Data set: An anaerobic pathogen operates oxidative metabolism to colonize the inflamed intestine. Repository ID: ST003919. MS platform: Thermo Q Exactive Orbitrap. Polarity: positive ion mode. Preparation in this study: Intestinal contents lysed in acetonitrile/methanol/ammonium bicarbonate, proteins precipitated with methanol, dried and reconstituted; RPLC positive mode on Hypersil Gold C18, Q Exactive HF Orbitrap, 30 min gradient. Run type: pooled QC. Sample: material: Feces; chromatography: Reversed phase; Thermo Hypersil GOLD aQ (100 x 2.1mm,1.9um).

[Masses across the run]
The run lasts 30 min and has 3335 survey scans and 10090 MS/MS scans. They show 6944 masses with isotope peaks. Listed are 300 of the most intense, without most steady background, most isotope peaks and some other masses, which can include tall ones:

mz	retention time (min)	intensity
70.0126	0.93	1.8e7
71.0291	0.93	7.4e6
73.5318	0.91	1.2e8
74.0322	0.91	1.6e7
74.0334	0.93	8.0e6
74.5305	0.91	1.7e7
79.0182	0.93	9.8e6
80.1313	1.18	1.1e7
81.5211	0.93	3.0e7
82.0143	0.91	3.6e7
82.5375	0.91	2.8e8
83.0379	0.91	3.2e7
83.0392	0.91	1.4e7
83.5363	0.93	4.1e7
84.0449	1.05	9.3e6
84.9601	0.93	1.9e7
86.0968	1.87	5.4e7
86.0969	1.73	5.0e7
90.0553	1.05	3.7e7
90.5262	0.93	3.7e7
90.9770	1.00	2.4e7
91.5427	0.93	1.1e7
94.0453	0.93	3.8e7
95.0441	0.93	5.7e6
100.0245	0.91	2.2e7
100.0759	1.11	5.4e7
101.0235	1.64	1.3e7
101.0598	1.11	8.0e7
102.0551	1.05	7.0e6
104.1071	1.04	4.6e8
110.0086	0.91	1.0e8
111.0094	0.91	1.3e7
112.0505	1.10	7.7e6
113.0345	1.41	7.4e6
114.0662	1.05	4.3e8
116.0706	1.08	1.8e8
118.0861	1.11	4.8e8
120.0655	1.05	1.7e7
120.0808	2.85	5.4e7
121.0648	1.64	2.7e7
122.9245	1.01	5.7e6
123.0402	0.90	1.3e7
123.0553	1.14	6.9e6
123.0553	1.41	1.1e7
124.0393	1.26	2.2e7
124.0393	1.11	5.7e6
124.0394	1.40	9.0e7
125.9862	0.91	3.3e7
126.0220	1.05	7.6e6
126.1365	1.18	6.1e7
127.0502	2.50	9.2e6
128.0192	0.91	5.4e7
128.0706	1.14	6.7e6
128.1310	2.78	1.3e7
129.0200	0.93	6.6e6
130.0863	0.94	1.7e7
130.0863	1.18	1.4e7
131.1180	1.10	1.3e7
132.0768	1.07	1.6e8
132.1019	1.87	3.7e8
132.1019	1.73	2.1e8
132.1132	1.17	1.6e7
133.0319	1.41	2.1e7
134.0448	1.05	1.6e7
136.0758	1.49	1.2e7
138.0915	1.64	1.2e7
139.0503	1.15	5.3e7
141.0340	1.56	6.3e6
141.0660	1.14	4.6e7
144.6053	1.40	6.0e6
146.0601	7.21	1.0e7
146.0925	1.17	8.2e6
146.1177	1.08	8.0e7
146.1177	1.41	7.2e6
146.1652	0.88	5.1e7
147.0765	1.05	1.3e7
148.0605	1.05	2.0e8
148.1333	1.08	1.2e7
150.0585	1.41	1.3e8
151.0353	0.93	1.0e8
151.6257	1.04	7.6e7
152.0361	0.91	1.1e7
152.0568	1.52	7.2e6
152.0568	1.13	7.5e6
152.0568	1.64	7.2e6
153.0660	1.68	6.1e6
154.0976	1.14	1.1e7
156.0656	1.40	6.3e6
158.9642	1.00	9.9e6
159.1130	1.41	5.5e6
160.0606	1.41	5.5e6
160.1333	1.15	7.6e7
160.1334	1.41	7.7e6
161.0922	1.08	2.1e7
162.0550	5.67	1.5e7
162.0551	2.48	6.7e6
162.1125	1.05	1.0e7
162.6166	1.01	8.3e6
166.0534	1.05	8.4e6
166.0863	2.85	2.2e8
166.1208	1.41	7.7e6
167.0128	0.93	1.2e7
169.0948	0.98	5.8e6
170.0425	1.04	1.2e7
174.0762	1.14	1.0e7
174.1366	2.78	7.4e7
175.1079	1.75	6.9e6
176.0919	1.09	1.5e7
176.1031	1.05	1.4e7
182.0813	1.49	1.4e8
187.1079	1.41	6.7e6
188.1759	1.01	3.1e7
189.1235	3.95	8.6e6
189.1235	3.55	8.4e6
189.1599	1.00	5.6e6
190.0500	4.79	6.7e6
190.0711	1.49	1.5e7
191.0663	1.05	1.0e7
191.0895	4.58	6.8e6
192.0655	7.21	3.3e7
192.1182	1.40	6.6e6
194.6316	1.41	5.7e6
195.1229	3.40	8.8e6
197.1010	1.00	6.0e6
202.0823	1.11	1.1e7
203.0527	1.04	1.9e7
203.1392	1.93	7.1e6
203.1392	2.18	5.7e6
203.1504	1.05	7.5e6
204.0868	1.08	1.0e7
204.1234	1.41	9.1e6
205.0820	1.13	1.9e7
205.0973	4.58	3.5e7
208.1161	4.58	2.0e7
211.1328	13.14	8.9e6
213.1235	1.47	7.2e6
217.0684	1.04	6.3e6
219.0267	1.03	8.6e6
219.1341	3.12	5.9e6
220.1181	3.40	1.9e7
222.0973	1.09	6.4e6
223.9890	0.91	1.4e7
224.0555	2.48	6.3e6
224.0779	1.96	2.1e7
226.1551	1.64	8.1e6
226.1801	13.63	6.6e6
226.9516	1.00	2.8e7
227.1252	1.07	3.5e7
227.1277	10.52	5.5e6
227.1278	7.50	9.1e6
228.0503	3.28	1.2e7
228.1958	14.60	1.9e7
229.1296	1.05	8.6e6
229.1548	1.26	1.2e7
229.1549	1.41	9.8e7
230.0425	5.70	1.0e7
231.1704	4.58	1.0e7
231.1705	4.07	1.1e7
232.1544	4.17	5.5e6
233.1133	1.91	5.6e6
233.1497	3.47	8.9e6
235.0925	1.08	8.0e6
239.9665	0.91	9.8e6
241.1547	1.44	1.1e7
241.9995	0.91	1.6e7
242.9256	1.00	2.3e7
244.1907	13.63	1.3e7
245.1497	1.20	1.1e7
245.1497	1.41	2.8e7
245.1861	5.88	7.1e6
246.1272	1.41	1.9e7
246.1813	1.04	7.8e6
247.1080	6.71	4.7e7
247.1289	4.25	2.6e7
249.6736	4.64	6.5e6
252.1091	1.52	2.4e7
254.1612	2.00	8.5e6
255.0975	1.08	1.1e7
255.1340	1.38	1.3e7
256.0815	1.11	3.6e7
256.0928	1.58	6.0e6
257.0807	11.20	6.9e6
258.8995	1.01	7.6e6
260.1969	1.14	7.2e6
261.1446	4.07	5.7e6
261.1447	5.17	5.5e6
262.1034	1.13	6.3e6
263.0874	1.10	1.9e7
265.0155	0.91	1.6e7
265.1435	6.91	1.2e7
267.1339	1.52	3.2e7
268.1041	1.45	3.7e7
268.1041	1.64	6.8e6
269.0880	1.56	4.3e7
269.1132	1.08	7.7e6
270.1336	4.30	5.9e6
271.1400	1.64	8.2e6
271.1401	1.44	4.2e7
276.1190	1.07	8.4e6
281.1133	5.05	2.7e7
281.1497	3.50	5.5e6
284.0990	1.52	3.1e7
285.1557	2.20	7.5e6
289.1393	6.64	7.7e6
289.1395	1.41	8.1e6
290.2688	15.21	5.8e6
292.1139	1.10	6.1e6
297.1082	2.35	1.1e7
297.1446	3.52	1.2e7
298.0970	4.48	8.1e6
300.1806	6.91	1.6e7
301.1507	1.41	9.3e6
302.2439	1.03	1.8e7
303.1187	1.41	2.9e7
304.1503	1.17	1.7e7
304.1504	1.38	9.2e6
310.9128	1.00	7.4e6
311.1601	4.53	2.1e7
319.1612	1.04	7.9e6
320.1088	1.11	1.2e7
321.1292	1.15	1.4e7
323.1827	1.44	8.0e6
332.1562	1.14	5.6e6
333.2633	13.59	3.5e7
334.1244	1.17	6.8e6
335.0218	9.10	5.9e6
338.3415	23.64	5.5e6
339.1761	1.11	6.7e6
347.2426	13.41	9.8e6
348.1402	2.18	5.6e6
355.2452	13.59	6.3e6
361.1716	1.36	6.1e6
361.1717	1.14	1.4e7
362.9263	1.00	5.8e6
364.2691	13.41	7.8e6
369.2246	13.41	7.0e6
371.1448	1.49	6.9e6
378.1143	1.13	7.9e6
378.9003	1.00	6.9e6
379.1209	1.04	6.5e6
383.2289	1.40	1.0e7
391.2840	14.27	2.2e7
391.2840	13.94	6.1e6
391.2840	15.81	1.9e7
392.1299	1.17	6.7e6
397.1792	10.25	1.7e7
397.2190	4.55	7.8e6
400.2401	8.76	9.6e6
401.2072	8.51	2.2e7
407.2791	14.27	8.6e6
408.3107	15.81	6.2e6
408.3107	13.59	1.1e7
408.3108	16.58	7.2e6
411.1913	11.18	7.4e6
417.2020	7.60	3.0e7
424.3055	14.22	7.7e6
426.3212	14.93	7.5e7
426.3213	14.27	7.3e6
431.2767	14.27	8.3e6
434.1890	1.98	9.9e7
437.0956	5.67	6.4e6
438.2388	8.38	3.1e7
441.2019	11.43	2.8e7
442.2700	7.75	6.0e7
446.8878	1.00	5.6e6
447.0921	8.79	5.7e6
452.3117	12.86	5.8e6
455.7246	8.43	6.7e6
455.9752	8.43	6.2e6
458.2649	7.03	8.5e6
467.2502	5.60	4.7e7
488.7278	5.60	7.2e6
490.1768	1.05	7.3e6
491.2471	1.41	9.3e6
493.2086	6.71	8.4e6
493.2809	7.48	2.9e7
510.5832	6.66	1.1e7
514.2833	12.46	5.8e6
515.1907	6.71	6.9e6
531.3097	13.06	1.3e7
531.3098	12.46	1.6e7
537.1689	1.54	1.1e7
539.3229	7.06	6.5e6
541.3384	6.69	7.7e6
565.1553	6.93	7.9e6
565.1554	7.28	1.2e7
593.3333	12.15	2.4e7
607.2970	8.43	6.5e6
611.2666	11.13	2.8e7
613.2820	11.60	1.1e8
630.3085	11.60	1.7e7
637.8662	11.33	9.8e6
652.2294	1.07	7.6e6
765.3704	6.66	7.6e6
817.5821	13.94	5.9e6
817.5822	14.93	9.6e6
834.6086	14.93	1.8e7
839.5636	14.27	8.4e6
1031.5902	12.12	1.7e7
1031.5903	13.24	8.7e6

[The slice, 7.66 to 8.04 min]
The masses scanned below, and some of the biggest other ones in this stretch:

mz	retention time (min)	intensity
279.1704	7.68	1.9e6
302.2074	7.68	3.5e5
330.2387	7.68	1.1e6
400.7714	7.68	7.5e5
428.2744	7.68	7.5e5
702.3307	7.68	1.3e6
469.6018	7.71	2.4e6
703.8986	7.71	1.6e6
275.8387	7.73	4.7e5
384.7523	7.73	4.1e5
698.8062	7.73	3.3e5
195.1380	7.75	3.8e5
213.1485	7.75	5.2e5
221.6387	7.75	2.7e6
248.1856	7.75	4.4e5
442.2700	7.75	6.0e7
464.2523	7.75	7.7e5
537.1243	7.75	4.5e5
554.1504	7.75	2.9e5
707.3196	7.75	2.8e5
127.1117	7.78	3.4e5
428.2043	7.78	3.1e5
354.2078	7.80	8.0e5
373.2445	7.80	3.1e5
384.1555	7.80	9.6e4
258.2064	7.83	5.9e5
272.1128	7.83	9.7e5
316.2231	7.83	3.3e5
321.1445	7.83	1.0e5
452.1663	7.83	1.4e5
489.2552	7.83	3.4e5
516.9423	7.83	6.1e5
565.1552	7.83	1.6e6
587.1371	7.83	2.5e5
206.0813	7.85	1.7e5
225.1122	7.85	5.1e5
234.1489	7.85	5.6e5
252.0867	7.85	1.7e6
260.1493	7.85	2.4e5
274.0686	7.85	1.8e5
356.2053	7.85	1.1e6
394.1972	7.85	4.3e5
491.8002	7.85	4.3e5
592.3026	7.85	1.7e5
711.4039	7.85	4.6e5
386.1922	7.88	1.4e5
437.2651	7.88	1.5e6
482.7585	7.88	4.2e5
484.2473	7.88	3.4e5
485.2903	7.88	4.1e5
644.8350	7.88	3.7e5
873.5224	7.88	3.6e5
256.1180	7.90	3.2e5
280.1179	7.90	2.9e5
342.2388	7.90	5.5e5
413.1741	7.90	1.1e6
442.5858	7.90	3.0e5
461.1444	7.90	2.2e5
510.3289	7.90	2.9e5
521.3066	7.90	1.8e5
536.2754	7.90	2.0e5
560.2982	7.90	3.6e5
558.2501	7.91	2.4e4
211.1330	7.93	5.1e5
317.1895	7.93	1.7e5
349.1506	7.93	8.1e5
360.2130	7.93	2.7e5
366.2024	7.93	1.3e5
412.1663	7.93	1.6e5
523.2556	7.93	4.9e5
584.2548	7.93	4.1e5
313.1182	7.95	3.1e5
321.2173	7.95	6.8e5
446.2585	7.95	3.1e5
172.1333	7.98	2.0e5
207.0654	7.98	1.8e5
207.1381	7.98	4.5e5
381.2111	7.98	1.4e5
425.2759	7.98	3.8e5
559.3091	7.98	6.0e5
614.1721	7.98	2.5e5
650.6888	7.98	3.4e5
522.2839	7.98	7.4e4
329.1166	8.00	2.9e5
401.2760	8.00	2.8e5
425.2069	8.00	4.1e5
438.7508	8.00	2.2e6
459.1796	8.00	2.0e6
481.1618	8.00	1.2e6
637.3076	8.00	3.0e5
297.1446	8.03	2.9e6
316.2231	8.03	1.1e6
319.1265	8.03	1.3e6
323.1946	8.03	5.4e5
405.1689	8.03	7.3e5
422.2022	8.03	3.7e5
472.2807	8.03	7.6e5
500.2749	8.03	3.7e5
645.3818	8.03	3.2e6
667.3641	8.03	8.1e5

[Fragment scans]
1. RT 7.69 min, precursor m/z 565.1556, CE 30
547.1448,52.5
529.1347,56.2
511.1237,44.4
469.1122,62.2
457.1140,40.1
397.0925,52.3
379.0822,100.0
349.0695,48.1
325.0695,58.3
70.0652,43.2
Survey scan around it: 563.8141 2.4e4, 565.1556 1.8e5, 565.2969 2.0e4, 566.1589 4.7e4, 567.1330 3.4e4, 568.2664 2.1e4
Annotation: Formula candidates: C27H25N4O10+ 0.10. Losses from the precursor: H2O to 547.1448, 2 H2O to 529.1347, 3 H2O to 511.1237. By mass alone: 70.0652 C4H8N+. Possible markers: 70.0652 (proline immonium).

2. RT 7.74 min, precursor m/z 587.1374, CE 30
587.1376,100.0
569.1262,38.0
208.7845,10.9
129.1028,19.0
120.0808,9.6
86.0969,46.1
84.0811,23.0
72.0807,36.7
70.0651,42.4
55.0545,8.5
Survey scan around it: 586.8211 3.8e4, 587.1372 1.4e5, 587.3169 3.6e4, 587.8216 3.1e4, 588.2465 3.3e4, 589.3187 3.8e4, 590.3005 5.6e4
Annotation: Losses from the precursor: H2O to 569.1262. By mass alone: 129.1028 C6H13N2O+, 120.0808 C8H10N+, 86.0969 C5H12N+, 84.0811 C5H10N+, 72.0807 C4H10N+, 70.0651 C4H8N+, 55.0545 C4H7+. Possible markers: 120.0808 (phenylalanine immonium), 86.0969 (leucine or isoleucine immonium), 84.0811 (lysine or pipecolate immonium).

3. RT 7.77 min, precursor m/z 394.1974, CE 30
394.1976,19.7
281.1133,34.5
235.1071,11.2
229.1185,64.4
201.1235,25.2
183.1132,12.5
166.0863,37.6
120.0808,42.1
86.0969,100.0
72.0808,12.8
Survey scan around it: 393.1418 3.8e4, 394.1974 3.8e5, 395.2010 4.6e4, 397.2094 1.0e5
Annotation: Likely formula C19H27N3O6 ([M+H]+, ion C19H28N3O6+).
Assigned peaks: 394.1976 = C19H28N3O6+ (precursor) | 281.1133 = C13H17N2O5+ | 235.1071 = C12H15N2O3+ | 229.1185 = C10H17N2O4+ | 201.1235 = C9H17N2O3+ | 183.1132 = C9H15N2O2+ | 166.0863 = C9H12NO2+ | 120.0808 = C8H10N+ | 86.0969 = C5H12N+ | 72.0808 = C4H10N+

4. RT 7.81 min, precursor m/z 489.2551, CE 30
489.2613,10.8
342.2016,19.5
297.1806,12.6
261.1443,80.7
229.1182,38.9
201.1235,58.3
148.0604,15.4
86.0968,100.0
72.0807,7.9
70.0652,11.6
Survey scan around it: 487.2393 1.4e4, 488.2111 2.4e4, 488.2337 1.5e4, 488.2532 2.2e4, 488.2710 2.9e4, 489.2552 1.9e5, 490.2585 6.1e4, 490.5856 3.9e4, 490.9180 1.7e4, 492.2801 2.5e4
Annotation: Likely formula C21H36N4O9 ([M+H]+, ion C21H37N4O9+). Likely class: Polypeptides.
Assigned peaks: 489.2613 = C21H37N4O9+ (precursor) | 342.2016 = C16H28N3O5+ | 297.1806 = C15H25N2O4+ | 261.1443 = C11H21N2O5+ | 229.1182 = C10H17N2O4+ | 201.1235 = C9H17N2O3+ | 148.0604 = C5H10NO4+ | 86.0968 = C5H12N+ | 72.0807 = C4H10N+ | 70.0652 = C4H8N+

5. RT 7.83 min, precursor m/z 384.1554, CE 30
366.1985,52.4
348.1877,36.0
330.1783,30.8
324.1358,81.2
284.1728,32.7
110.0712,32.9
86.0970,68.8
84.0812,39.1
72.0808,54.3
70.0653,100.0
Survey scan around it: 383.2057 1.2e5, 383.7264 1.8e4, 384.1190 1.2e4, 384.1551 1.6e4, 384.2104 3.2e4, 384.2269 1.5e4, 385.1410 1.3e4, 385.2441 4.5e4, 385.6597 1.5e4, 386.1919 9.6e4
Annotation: Ion formula probably C15H27N3NaO5S+. This ion alone may not settle the call. The spectrum may be mixed.
Assigned peaks: 324.1358 = C13H23N3NaO3S+ | 110.0712 = C5H8N3+ | 86.0970 = C5H12N+ | 84.0812 = C5H10N+ | 72.0808 = C4H10N+ | 70.0653 = C4H8N+

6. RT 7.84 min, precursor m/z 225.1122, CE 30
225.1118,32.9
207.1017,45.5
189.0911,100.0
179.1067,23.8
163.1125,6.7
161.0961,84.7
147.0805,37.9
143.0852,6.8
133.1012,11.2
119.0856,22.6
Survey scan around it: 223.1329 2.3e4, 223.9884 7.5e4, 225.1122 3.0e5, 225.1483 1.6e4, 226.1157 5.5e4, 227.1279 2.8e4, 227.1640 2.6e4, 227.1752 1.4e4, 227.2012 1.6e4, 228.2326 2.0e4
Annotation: The ion is C12H17O4+.
Assigned peaks: 225.1118 = C12H17O4+ (precursor) | 207.1017 = C12H15O3+ | 189.0911 = C12H13O2+ | 179.1067 = C11H15O2+ | 163.1125 = C11H15O+ | 161.0961 = C11H13O+ | 147.0805 = C10H11O+ | 143.0852 = C11H11+ | 133.1012 = C10H13+ | 119.0856 = C9H11+

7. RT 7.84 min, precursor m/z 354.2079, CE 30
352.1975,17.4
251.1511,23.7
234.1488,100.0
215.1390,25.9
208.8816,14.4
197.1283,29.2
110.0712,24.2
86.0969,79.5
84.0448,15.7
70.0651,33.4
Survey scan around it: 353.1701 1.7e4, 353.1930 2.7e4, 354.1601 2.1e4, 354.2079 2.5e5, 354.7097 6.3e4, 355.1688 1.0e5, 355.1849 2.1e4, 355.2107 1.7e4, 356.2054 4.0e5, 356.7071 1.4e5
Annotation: By mass alone: 110.0712 C5H8N3+, 86.0969 C5H12N+, 84.0448 C4H6NO+, 70.0651 C4H8N+. Possible markers: 110.0712 (histidine immonium), 86.0969 (leucine or isoleucine immonium), 84.0448 (glutamate or glutamine fragment).

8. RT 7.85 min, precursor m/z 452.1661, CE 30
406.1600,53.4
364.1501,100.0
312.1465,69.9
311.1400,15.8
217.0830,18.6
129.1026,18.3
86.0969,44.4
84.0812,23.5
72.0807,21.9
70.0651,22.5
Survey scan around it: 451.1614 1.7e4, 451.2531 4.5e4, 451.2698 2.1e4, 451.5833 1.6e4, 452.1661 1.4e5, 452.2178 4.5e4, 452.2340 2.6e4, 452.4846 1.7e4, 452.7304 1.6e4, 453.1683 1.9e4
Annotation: Level 4: C20H25N3O9 | [M+H]+.
Assigned peaks: 406.1600 = C19H24N3O7+ | 364.1501 = C17H22N3O6+ | 312.1465 = C18H20N2O3+• | 311.1400 = C18H19N2O3+ | 217.0830 = C8H13N2O5+ | 129.1026 = C6H13N2O+ | 86.0969 = C5H12N+ | 84.0812 = C5H10N+ | 72.0807 = C4H10N+ | 70.0651 = C4H8N+

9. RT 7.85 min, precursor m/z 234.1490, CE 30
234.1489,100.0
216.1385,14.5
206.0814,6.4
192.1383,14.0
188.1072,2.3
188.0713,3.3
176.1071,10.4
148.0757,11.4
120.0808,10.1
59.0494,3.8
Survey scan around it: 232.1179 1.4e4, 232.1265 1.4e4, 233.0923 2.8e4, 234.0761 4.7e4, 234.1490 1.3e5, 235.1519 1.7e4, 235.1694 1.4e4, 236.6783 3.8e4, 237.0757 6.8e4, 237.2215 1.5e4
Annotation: The ion is C14H20NO2+.
Assigned peaks: 234.1489 = C14H20NO2+ (precursor) | 216.1385 = C14H18NO+ | 192.1383 = C12H18NO+ | 188.1072 = C12H14NO+ | 176.1071 = C11H14NO+ | 148.0757 = C9H10NO+ | 120.0808 = C8H10N+ | 59.0494 = C3H7O+

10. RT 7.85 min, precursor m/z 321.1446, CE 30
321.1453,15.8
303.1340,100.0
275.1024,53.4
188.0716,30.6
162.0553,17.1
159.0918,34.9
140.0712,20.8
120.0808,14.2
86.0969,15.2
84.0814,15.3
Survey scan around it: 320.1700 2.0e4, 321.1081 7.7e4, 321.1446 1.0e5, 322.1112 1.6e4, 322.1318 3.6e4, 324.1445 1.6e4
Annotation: Likely formula C16H20N2O5 ([M+H]+, ion C16H21N2O5+).
Assigned peaks: 321.1453 = C16H21N2O5+ (precursor) | 303.1340 = C16H19N2O4+ | 275.1024 = C14H15N2O4+ | 188.0716 = C11H10NO2+ | 162.0553 = C9H8NO2+ | 159.0918 = C10H11N2+ | 140.0712 = C7H10NO2+ | 120.0808 = C8H10N+ | 86.0969 = C5H12N+ | 84.0814 = C5H10N+

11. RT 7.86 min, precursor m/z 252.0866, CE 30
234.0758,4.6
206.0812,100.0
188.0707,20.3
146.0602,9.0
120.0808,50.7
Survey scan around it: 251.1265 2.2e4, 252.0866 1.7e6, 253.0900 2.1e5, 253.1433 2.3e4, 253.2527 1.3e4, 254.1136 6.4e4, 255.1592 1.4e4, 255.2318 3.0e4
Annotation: Likely n-carboxyacetyl-d-phenylalanine, O=C(O)CC(=O)NC(Cc1ccccc1)C(=O)O (C12H13NO5, [M+H]+). Likely class: Carboxylic acids and derivatives.
Assigned peaks: 234.0758 = C12H12NO4+ | 206.0812 = C11H12NO3+ | 188.0707 = C11H10NO2+ | 146.0602 = C9H8NO+ | 120.0808 = C8H10N+ phenylalanine immonium
Chance of each structure for C12H13NO5 [M+H]+: n-carboxyacetyl-d-phenylalanine, O=C(O)CC(=O)NC(Cc1ccccc1)C(=O)O 75% | other 25%

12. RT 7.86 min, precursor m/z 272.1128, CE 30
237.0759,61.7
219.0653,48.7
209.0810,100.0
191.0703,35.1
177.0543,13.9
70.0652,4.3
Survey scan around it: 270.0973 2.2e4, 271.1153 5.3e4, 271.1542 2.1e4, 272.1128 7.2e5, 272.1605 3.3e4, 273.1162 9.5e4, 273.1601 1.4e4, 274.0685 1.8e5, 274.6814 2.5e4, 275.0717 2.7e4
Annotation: The ion is C12H18NO6+. Likely class: Phenylpropanoic acids.
Assigned peaks: 237.0759 = C12H13O5+ | 219.0653 = C12H11O4+ | 209.0810 = C11H13O4+ | 191.0703 = C11H11O3+ | 177.0543 = C10H9O3+

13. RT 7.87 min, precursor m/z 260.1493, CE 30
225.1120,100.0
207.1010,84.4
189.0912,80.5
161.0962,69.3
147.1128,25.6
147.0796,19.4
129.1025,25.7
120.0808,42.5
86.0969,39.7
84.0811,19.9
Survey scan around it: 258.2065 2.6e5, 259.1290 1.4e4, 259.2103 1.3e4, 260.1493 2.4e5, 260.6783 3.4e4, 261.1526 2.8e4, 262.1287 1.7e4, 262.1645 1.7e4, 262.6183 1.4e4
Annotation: The ion is C12H22NO5+.
Assigned peaks: 225.1120 = C12H17O4+ | 207.1010 = C12H15O3+ | 189.0912 = C12H13O2+ | 161.0962 = C11H13O+ | 147.0796 = C10H11O+

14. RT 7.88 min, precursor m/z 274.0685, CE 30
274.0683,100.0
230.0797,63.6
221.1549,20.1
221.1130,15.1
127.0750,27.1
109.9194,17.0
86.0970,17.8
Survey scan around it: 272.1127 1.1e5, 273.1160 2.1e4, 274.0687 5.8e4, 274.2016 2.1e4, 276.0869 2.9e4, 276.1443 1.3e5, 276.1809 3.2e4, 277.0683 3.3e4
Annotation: Comes out with scan 11, and the two masses fit one molecule, C12H13NO5, as [M+H]+ there and [M+Na]+ here. That would make the ion C12H13NNaO5+.
Assigned peaks: 274.0683 = C12H13NNaO5+ (precursor) | 230.0797 = C11H13NNaO3+ | 127.0750 = C7H11O2+

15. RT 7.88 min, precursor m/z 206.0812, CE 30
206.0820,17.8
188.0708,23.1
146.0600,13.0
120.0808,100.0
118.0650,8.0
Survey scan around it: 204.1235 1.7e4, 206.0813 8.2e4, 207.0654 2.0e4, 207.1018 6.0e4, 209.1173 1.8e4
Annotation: Elutes with scan 11, whose fragments include this mass, so it may be a piece formed before the scan. From this scan alone: The ion is C11H12NO3+. May be an in-source fragment.
Assigned peaks: 206.0820 = C11H12NO3+ (precursor) | 188.0708 = C11H10NO2+ | 146.0600 = C9H8NO+ | 120.0808 = C8H10N+ | 118.0650 = C8H8N+

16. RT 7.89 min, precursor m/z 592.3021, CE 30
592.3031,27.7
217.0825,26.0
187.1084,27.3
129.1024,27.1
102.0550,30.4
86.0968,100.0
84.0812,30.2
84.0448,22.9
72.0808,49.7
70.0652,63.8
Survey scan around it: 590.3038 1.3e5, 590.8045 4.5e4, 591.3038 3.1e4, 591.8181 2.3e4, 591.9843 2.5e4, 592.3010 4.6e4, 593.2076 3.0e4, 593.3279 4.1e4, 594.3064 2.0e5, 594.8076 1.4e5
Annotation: Likely formula C25H45N5O9S ([M+H]+, ion C25H46N5O9S+).
Assigned peaks: 592.3031 = C25H46N5O9S+ (precursor) | 217.0825 = C8H13N2O5+ | 187.1084 = C8H15N2O3+ | 129.1024 = C6H13N2O+ | 102.0550 = C4H8NO2+ | 86.0968 = C5H12N+ | 84.0812 = C5H10N+ | 84.0448 = C4H6NO+ | 72.0808 = C4H10N+ | 70.0652 = C4H8N+

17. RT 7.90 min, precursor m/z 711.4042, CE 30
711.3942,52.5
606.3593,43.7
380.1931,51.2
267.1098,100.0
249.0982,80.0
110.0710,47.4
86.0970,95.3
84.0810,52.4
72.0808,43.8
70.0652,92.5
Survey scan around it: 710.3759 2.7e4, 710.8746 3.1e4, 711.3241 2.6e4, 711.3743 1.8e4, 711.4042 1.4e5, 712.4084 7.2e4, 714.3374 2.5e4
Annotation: Likely formula C32H54N8O10 ([M+H]+, ion C32H55N8O10+). Likely class: Polypeptides. This scan alone may not settle the call.
Assigned peaks: 606.3593 = C26H50N6O10+• | 249.0982 = C11H13N4O3+ | 110.0710 = C5H8N3+ | 86.0970 = C5H12N+ | 84.0810 = C5H10N+ | 72.0808 = C4H10N+ | 70.0652 = C4H8N+

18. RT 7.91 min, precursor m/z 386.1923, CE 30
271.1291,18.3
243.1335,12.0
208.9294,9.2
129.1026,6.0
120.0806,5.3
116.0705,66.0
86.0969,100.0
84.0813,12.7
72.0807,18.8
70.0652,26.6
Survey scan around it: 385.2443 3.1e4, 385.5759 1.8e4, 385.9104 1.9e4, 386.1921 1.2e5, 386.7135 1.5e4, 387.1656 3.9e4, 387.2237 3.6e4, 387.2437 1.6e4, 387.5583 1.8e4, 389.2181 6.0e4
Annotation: Likely formula C17H27N3O7 ([M+H]+, ion C17H28N3O7+). Likely class: Carboxylic acids and derivatives.
Assigned peaks: 271.1291 = C12H19N2O5+ | 243.1335 = C11H19N2O4+ | 129.1026 = C6H13N2O+ | 120.0806 = C8H10N+ | 116.0705 = C5H10NO2+ | 86.0969 = C5H12N+ | 84.0813 = C5H10N+ | 72.0807 = C4H10N+ | 70.0652 = C4H8N+

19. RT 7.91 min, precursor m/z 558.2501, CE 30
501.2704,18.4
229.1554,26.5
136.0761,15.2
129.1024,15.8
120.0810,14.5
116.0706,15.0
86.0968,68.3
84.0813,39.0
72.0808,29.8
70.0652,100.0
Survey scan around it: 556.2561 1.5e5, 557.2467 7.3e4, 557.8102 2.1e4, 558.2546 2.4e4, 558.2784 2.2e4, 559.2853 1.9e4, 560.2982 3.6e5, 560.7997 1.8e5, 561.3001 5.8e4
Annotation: Formula candidates: C21H40N3O14+ 0.50; C34H32N5O3+ 0.10. Under C21H40N3O14+: assigned ions: 229.1554 C11H21N2O3+, 136.0761 C8H10NO+, 129.1024 C6H13N2O+, 120.0810 C8H10N+, 116.0706 C5H10NO2+, 86.0968 C5H12N+, 84.0813 C5H10N+, 72.0808 C4H10N+, 70.0652 C4H8N+. The spectrum may be mixed.

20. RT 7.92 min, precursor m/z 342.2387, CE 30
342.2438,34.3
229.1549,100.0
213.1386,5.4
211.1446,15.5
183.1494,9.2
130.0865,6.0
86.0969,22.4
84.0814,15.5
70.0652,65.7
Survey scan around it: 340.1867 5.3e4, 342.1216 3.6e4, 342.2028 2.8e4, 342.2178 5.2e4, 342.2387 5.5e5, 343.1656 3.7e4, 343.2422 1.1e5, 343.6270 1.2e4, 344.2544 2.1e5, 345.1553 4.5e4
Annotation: C17H31N3O4, seen as [M+H]+. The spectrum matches diprotin A, CCC(C)C(N)C(=O)N1CCCC1C(=O)NC(C(=O)O)C(C)CC (MSI level 2). Isomers are not excluded. (Organic acids and derivatives / Carboxylic acids and derivatives).
Assigned peaks: 229.1549 = C11H21N2O3+ | 211.1446 = C11H19N2O2+ | 183.1494 = C10H19N2O+ | 86.0969 = C5H12N+ | 70.0652 = C4H8N+

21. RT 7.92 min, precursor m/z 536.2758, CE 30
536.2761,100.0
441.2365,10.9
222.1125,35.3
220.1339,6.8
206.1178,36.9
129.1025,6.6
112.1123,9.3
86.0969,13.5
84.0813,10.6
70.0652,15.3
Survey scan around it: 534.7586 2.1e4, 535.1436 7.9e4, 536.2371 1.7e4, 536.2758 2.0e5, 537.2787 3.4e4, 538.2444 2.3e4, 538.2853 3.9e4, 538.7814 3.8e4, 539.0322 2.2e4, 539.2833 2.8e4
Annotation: Formula candidates: C30H38N3O6+ 0.30. By mass alone: 129.1025 C6H13N2O+, 112.1123 C7H14N+, 86.0969 C5H12N+, 84.0813 C5H10N+, 70.0652 C4H8N+. Possible markers: 86.0969 (leucine or isoleucine immonium), 84.0813 (lysine or pipecolate immonium), 70.0652 (proline immonium).

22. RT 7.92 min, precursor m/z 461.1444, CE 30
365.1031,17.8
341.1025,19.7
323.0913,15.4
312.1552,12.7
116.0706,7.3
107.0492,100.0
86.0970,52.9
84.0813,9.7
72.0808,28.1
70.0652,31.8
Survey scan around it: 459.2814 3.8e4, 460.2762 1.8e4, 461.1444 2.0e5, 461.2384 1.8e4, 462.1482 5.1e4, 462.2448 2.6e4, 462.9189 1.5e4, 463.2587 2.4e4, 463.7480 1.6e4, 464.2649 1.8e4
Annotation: By mass alone: 116.0706 C5H10NO2+, 107.0492 C7H7O+, 86.0970 C5H12N+, 84.0813 C5H10N+, 72.0808 C4H10N+, 70.0652 C4H8N+. Possible markers: 86.0970 (leucine or isoleucine immonium), 70.0652 (proline immonium).

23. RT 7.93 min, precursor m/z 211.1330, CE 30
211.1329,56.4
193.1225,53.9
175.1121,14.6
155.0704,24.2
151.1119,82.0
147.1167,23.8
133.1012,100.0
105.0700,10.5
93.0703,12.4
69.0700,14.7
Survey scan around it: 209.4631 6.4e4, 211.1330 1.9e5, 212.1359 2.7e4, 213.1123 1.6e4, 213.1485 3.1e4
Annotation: [M+H]+ of Jasmonic acid (C12H18O3); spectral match. CCC=CCC1C(=O)CCC1CC(=O)O. Compound class: Fatty Acyls.
Assigned peaks: 211.1329 = C12H19O3+ (precursor) | 193.1225 = C12H17O2+ | 175.1121 = C12H15O+ | 155.0704 = C8H11O3+ | 151.1119 = C10H15O+ | 147.1167 = C11H15+ | 133.1012 = C10H13+ | 105.0700 = C8H9+ | 93.0703 = C7H9+ | 69.0700 = C5H9+

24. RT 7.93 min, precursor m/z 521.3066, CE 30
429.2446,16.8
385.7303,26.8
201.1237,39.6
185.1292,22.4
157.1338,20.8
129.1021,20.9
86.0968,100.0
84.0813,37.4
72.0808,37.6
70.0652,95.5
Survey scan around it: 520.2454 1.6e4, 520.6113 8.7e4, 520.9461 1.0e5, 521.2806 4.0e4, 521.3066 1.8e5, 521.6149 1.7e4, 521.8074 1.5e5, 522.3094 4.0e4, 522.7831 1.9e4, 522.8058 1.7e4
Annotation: By mass alone: 157.1338 C8H17N2O+, 129.1021 C6H13N2O+, 86.0968 C5H12N+, 84.0813 C5H10N+, 72.0808 C4H10N+, 70.0652 C4H8N+. Possible markers: 86.0968 (leucine or isoleucine immonium), 84.0813 (lysine or pipecolate immonium), 70.0652 (proline immonium). The spectrum may be mixed.

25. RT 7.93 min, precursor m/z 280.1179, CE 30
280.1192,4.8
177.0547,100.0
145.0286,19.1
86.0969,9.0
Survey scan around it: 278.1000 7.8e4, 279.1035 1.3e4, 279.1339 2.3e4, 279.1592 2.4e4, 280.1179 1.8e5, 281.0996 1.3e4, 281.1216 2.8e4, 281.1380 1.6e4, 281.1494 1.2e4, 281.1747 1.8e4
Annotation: The ion is C14H18NO5+.
Assigned peaks: 280.1192 = C14H18NO5+ (precursor) | 177.0547 = C10H9O3+ | 145.0286 = C9H5O2+ | 86.0969 = C5H12N+

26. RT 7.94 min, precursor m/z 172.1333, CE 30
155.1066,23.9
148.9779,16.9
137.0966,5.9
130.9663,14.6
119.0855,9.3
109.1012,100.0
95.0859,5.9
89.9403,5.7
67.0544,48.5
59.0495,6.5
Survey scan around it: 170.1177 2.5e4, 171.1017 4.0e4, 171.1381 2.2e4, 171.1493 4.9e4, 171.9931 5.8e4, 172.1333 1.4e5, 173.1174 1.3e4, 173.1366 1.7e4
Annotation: The ion is C9H18NO2+. Likely class: Lactones.
Assigned peaks: 155.1066 = C9H15O2+ | 137.0966 = C9H13O+ | 119.0855 = C9H11+ | 109.1012 = C8H13+ | 95.0859 = C7H11+ | 67.0544 = C5H7+ | 59.0495 = C3H7O+

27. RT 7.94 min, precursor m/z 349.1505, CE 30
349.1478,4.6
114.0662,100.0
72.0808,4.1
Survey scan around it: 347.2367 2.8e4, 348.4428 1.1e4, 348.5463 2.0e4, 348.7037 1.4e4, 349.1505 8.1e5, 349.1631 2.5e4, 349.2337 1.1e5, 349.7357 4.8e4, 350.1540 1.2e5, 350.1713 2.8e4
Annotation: Level 4: C16H20N4O5 | [M+H]+.
Assigned peaks: 349.1478 = C16H21N4O5+ (precursor) | 114.0662 = C4H8N3O+ | 72.0808 = C4H10N+

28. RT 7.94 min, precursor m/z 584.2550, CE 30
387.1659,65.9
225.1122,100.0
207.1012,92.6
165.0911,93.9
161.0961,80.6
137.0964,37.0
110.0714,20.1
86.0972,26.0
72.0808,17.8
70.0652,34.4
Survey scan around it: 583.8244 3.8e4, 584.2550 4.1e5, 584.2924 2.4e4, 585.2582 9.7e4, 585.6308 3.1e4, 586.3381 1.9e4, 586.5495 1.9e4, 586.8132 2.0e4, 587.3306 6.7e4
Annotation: The ion is C24H42NO15+.
Assigned peaks: 387.1659 = C18H27O9+ | 225.1122 = C12H17O4+ | 207.1012 = C12H15O3+ | 165.0911 = C10H13O2+ | 161.0961 = C11H13O+ | 137.0964 = C9H13O+

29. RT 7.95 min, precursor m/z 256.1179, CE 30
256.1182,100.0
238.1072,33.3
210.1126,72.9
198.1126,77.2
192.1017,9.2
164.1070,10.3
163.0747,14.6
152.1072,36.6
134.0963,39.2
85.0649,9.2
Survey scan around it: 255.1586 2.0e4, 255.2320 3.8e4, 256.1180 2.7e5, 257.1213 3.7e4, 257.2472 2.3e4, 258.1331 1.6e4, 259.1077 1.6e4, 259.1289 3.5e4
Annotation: Likely formula C12H17NO5 ([M+H]+, ion C12H18NO5+).
Assigned peaks: 256.1182 = C12H18NO5+ (precursor) | 238.1072 = C12H16NO4+ | 210.1126 = C11H16NO3+ | 198.1126 = C10H16NO3+ | 192.1017 = C11H14NO2+ | 164.1070 = C10H14NO+ | 163.0747 = C10H11O2+ | 152.1072 = C9H14NO+ | 134.0963 = C9H12N+ | 85.0649 = C5H9O+

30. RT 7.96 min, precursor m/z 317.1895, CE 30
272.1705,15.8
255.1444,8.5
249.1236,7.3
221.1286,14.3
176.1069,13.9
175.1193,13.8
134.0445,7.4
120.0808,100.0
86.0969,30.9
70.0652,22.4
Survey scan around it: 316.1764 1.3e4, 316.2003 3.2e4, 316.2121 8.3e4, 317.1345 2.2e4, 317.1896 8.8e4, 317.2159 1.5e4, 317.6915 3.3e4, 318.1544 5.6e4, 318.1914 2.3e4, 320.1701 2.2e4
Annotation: Formula candidates: C15H29N2O3S+ 0.31. By mass alone: 86.0969 C5H12N+, 70.0652 C4H8N+. Possible markers: 86.0969 (leucine or isoleucine immonium), 70.0652 (proline immonium).

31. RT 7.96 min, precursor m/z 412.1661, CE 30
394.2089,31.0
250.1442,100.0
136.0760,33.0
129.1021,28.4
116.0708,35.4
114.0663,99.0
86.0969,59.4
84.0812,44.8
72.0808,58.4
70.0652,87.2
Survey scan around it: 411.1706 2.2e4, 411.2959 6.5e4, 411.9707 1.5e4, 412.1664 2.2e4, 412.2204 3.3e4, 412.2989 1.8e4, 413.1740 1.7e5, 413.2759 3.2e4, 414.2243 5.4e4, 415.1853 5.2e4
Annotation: Formula candidates: C25H22N3O3+ 0.28. By mass alone: 136.0760 C8H10NO+, 129.1021 C6H13N2O+, 116.0708 C5H10NO2+, 114.0663 C4H8N3O+, 86.0969 C5H12N+, 84.0812 C5H10N+, 72.0808 C4H10N+, 70.0652 C4H8N+. Possible markers: 136.0760 (tyrosine immonium), 86.0969 (leucine or isoleucine immonium), 84.0812 (lysine or pipecolate immonium). The spectrum may be mixed.

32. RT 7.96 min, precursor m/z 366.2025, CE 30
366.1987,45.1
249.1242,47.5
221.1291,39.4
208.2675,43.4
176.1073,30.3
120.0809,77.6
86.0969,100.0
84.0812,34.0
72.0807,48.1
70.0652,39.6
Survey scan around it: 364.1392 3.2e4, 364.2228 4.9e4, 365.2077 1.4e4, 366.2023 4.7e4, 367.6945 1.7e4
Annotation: Likely formula C18H27N3O5 ([M+H]+, ion C18H28N3O5+).
Assigned peaks: 366.1987 = C18H28N3O5+ (precursor) | 249.1242 = C13H17N2O3+ | 221.1291 = C12H17N2O2+ | 176.1073 = C11H14NO+ | 120.0809 = C8H10N+ | 86.0969 = C5H12N+ | 84.0812 = C5H10N+ | 72.0807 = C4H10N+ | 70.0652 = C4H8N+

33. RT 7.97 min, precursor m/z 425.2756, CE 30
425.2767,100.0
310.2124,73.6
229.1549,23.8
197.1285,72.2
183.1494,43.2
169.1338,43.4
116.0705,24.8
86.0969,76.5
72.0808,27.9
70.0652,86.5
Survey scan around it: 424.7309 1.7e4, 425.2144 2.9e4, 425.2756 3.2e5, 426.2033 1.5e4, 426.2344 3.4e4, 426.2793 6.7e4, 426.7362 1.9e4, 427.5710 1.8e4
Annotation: Likely formula C21H36N4O5 ([M+H]+, ion C21H37N4O5+).
Assigned peaks: 425.2767 = C21H37N4O5+ (precursor) | 310.2124 = C16H28N3O3+ | 229.1549 = C11H21N2O3+ | 197.1285 = C10H17N2O2+ | 183.1494 = C10H19N2O+ | 169.1338 = C9H17N2O+ | 116.0705 = C5H10NO2+ | 86.0969 = C5H12N+ | 72.0808 = C4H10N+ | 70.0652 = C4H8N+
Chance of each structure for C21H36N4O5 [M+H]+: CC(C)CC(N)C(=O)N1CCCC1C(=O)NC(C(=O)N1CCCC1C(=O)O)C(C)C (in silico) 11% | CCC(C)C(N)C(=O)N1CCCC1C(=O)NC(C(=O)N1CCCC1C(=O)O)C(C)C (in silico) 3% | other 86%

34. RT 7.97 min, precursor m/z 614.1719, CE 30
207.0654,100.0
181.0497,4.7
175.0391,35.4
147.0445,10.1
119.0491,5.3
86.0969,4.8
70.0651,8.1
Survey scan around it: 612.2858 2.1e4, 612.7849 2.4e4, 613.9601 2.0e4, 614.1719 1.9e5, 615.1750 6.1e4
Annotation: The ion is C26H32NO16+.
Assigned peaks: 207.0654 = C11H11O4+ | 181.0497 = C9H9O4+ | 175.0391 = C10H7O3+ | 147.0445 = C9H7O2+ | 119.0491 = C8H7O+

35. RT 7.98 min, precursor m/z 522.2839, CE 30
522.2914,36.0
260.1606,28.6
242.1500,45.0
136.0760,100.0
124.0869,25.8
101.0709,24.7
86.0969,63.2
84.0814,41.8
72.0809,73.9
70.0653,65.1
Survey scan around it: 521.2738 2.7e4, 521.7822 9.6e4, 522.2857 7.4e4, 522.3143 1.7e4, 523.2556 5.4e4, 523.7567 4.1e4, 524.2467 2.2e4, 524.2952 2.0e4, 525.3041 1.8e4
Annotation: By mass alone: 136.0760 C8H10NO+, 124.0869 C6H10N3+, 101.0709 C4H9N2O+, 86.0969 C5H12N+, 84.0814 C5H10N+, 72.0809 C4H10N+, 70.0653 C4H8N+. Possible markers: 136.0760 (tyrosine immonium), 86.0969 (leucine or isoleucine immonium), 84.0814 (lysine or pipecolate immonium). The spectrum may be mixed.

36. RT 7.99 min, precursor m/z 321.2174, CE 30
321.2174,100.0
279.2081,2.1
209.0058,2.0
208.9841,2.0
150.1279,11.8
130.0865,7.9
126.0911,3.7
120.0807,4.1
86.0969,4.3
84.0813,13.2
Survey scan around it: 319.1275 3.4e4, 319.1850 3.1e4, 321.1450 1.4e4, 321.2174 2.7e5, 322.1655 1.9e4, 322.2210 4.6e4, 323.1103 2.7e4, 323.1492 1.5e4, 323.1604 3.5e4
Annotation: Formula candidates: C18H29N2O3+ 0.74. The first would be C18H28N2O3 as [M+H]+. Under C18H29N2O3+: assigned product ions: 150.1279 C10H16N+, 130.0865 C6H12NO2+, 126.0911 C7H12NO+, 120.0807 C8H10N+, 86.0969 C5H12N+, 84.0813 C5H10N+. Losses from the precursor: C2H2O to 279.2081.

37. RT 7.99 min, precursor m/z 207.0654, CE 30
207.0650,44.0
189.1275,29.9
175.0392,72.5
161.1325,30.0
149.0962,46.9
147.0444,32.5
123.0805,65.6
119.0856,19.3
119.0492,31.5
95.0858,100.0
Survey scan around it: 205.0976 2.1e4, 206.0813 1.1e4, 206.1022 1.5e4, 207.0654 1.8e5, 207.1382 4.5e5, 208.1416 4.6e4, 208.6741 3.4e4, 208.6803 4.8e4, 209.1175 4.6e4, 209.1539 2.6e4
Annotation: Appears at about the same time as scan 34, whose fragments include this mass, so it may be a piece formed before the scan. Without that clue: The ion is C11H11O4+. The spectrum may be mixed.

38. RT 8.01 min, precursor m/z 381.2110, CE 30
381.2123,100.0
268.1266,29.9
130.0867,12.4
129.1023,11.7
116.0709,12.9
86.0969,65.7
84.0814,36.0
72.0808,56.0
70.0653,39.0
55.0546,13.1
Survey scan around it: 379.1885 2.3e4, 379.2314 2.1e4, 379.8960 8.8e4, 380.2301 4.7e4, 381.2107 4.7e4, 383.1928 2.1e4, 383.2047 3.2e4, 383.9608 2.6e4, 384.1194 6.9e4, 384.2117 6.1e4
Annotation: Likely formula C16H30N4O5 ([M+Na]+, ion C16H30N4NaO5+).
Assigned peaks: 381.2123 = C16H30N4NaO5+ (precursor) | 268.1266 = C10H19N3NaO4+ | 130.0867 = C6H12NO2+ | 129.1023 = C6H13N2O+ | 116.0709 = C5H10NO2+ | 86.0969 = C5H12N+ | 84.0814 = C5H10N+ | 72.0808 = C4H10N+ | 70.0653 = C4H8N+ | 55.0546 = C4H7+

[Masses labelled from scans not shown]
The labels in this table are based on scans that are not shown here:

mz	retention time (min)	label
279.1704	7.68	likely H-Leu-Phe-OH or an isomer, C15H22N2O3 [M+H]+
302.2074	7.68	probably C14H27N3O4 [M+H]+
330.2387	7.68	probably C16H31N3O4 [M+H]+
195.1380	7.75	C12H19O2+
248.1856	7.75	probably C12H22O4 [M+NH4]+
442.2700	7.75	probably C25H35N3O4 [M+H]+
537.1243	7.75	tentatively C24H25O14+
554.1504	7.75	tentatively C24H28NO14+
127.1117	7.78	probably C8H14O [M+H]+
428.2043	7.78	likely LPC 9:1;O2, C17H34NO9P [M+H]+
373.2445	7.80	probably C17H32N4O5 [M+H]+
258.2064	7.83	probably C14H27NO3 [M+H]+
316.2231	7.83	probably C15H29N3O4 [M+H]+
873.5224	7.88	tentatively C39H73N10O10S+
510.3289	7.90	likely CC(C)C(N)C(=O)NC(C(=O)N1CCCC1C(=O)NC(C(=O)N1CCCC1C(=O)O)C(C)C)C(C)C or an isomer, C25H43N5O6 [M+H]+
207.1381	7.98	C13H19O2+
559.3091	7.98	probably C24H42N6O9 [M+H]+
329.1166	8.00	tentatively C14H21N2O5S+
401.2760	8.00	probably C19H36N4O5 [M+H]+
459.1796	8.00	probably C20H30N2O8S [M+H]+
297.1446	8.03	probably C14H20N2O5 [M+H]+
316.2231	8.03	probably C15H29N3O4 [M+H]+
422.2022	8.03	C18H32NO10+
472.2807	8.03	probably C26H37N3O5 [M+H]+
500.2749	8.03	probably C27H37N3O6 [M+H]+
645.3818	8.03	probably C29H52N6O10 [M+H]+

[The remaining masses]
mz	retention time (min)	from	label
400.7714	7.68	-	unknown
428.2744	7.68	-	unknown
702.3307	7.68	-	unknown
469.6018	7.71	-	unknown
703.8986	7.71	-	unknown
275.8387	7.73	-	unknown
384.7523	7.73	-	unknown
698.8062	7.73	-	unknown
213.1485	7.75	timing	probably [M+H-H2O]+ of the molecule that gives 248.1856 (C12H22O4)
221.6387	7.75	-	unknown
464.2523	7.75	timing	probably [M+Na]+ of the molecule that gives 442.2700 (C25H35N3O4)
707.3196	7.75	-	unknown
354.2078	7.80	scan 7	unknown
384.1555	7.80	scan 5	tentatively C15H27N3NaO5S+ (the spectrum may be mixed)
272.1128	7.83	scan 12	C12H18NO6+
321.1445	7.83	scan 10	probably C16H20N2O5 [M+H]+
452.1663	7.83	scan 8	probably C20H25N3O9 [M+H]+
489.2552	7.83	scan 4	probably C21H36N4O9 [M+H]+
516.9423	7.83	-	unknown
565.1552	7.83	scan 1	unknown
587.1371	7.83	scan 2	unknown
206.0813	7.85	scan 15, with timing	C11H12NO3+, probably an in-source fragment of the molecule that gives 252.0867 (likely n-carboxyacetyl-d-phenylalanine)
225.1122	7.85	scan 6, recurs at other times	C12H17O4+ (perhaps background, or a peak's tail)
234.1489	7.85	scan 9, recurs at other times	C14H20NO2+ (perhaps background, or a peak's tail)
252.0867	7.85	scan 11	likely n-carboxyacetyl-d-phenylalanine, C12H13NO5 [M+H]+
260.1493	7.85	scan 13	C12H22NO5+
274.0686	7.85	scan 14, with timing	probably [M+Na]+ of the molecule that gives 252.0867 (likely n-carboxyacetyl-d-phenylalanine)
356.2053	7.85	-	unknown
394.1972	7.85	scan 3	probably C19H27N3O6 [M+H]+
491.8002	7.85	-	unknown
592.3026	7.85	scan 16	probably C25H45N5O9S [M+H]+
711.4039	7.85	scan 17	probably C32H54N8O10 [M+H]+
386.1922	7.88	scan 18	probably C17H27N3O7 [M+H]+
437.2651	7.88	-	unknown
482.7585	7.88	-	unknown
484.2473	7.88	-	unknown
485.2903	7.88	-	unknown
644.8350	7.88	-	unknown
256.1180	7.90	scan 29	probably C12H17NO5 [M+H]+
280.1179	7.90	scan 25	C14H18NO5+
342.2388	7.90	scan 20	putatively diprotin A or an isomer, C17H31N3O4 [M+H]+
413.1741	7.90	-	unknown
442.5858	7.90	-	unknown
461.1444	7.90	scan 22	unknown
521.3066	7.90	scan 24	unknown
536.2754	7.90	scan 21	unknown
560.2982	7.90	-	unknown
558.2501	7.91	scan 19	unknown
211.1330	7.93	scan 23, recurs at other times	putatively Jasmonic acid, C12H18O3 [M+H]+ (perhaps background, or a peak's tail)
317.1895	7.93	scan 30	unknown
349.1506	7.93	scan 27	probably C16H20N4O5 [M+H]+
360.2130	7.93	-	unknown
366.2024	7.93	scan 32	probably C18H27N3O5 [M+H]+
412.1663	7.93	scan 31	unknown
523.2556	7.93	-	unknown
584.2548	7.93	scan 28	C24H42NO15+
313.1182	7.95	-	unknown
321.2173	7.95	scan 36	unknown
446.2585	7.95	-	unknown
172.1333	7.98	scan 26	C9H18NO2+
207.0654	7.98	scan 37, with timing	C11H11O4+, probably an in-source fragment of the molecule that gives 614.1721 (C26H32NO16+)
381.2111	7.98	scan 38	probably C16H30N4O5 [M+Na]+
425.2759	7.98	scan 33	probably C21H36N4O5 [M+H]+
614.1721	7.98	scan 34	C26H32NO16+
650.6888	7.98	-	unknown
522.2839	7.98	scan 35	unknown
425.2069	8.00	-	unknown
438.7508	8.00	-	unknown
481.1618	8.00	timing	probably [M+Na]+ of the molecule that gives 459.1796 (C20H30N2O8S)
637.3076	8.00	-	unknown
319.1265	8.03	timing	probably [M+Na]+ of the molecule that gives 297.1446 (C14H20N2O5)
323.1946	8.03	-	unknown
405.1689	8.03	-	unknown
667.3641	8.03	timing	probably [M+Na]+ of the molecule that gives 645.3818 (C29H52N6O10)

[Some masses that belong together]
- At 7.75 min, 2 masses probably come from one molecule, C25H35N3O4: 442.2700 [M+H]+ and 464.2523 [M+Na]+.
- At 7.75 min, 2 masses probably come from one molecule, C12H22O4: 248.1856 [M+NH4]+ and 213.1485 [M+H-H2O]+.
- At 7.85 min, 3 masses probably come from one molecule, likely n-carboxyacetyl-d-phenylalanine (C12H13NO5): 252.0867 [M+H]+, 274.0686 [M+Na]+ and 206.0813 fragment.
- At 8.00 min, 2 masses probably come from one molecule, C20H30N2O8S: 459.1796 [M+H]+ and 481.1618 [M+Na]+.
- At 8.03 min, 2 masses probably come from one molecule, C29H52N6O10: 645.3818 [M+H]+ and 667.3641 [M+Na]+.
- At 8.03 min, 2 masses probably come from one molecule, C14H20N2O5: 297.1446 [M+H]+ and 319.1265 [M+Na]+.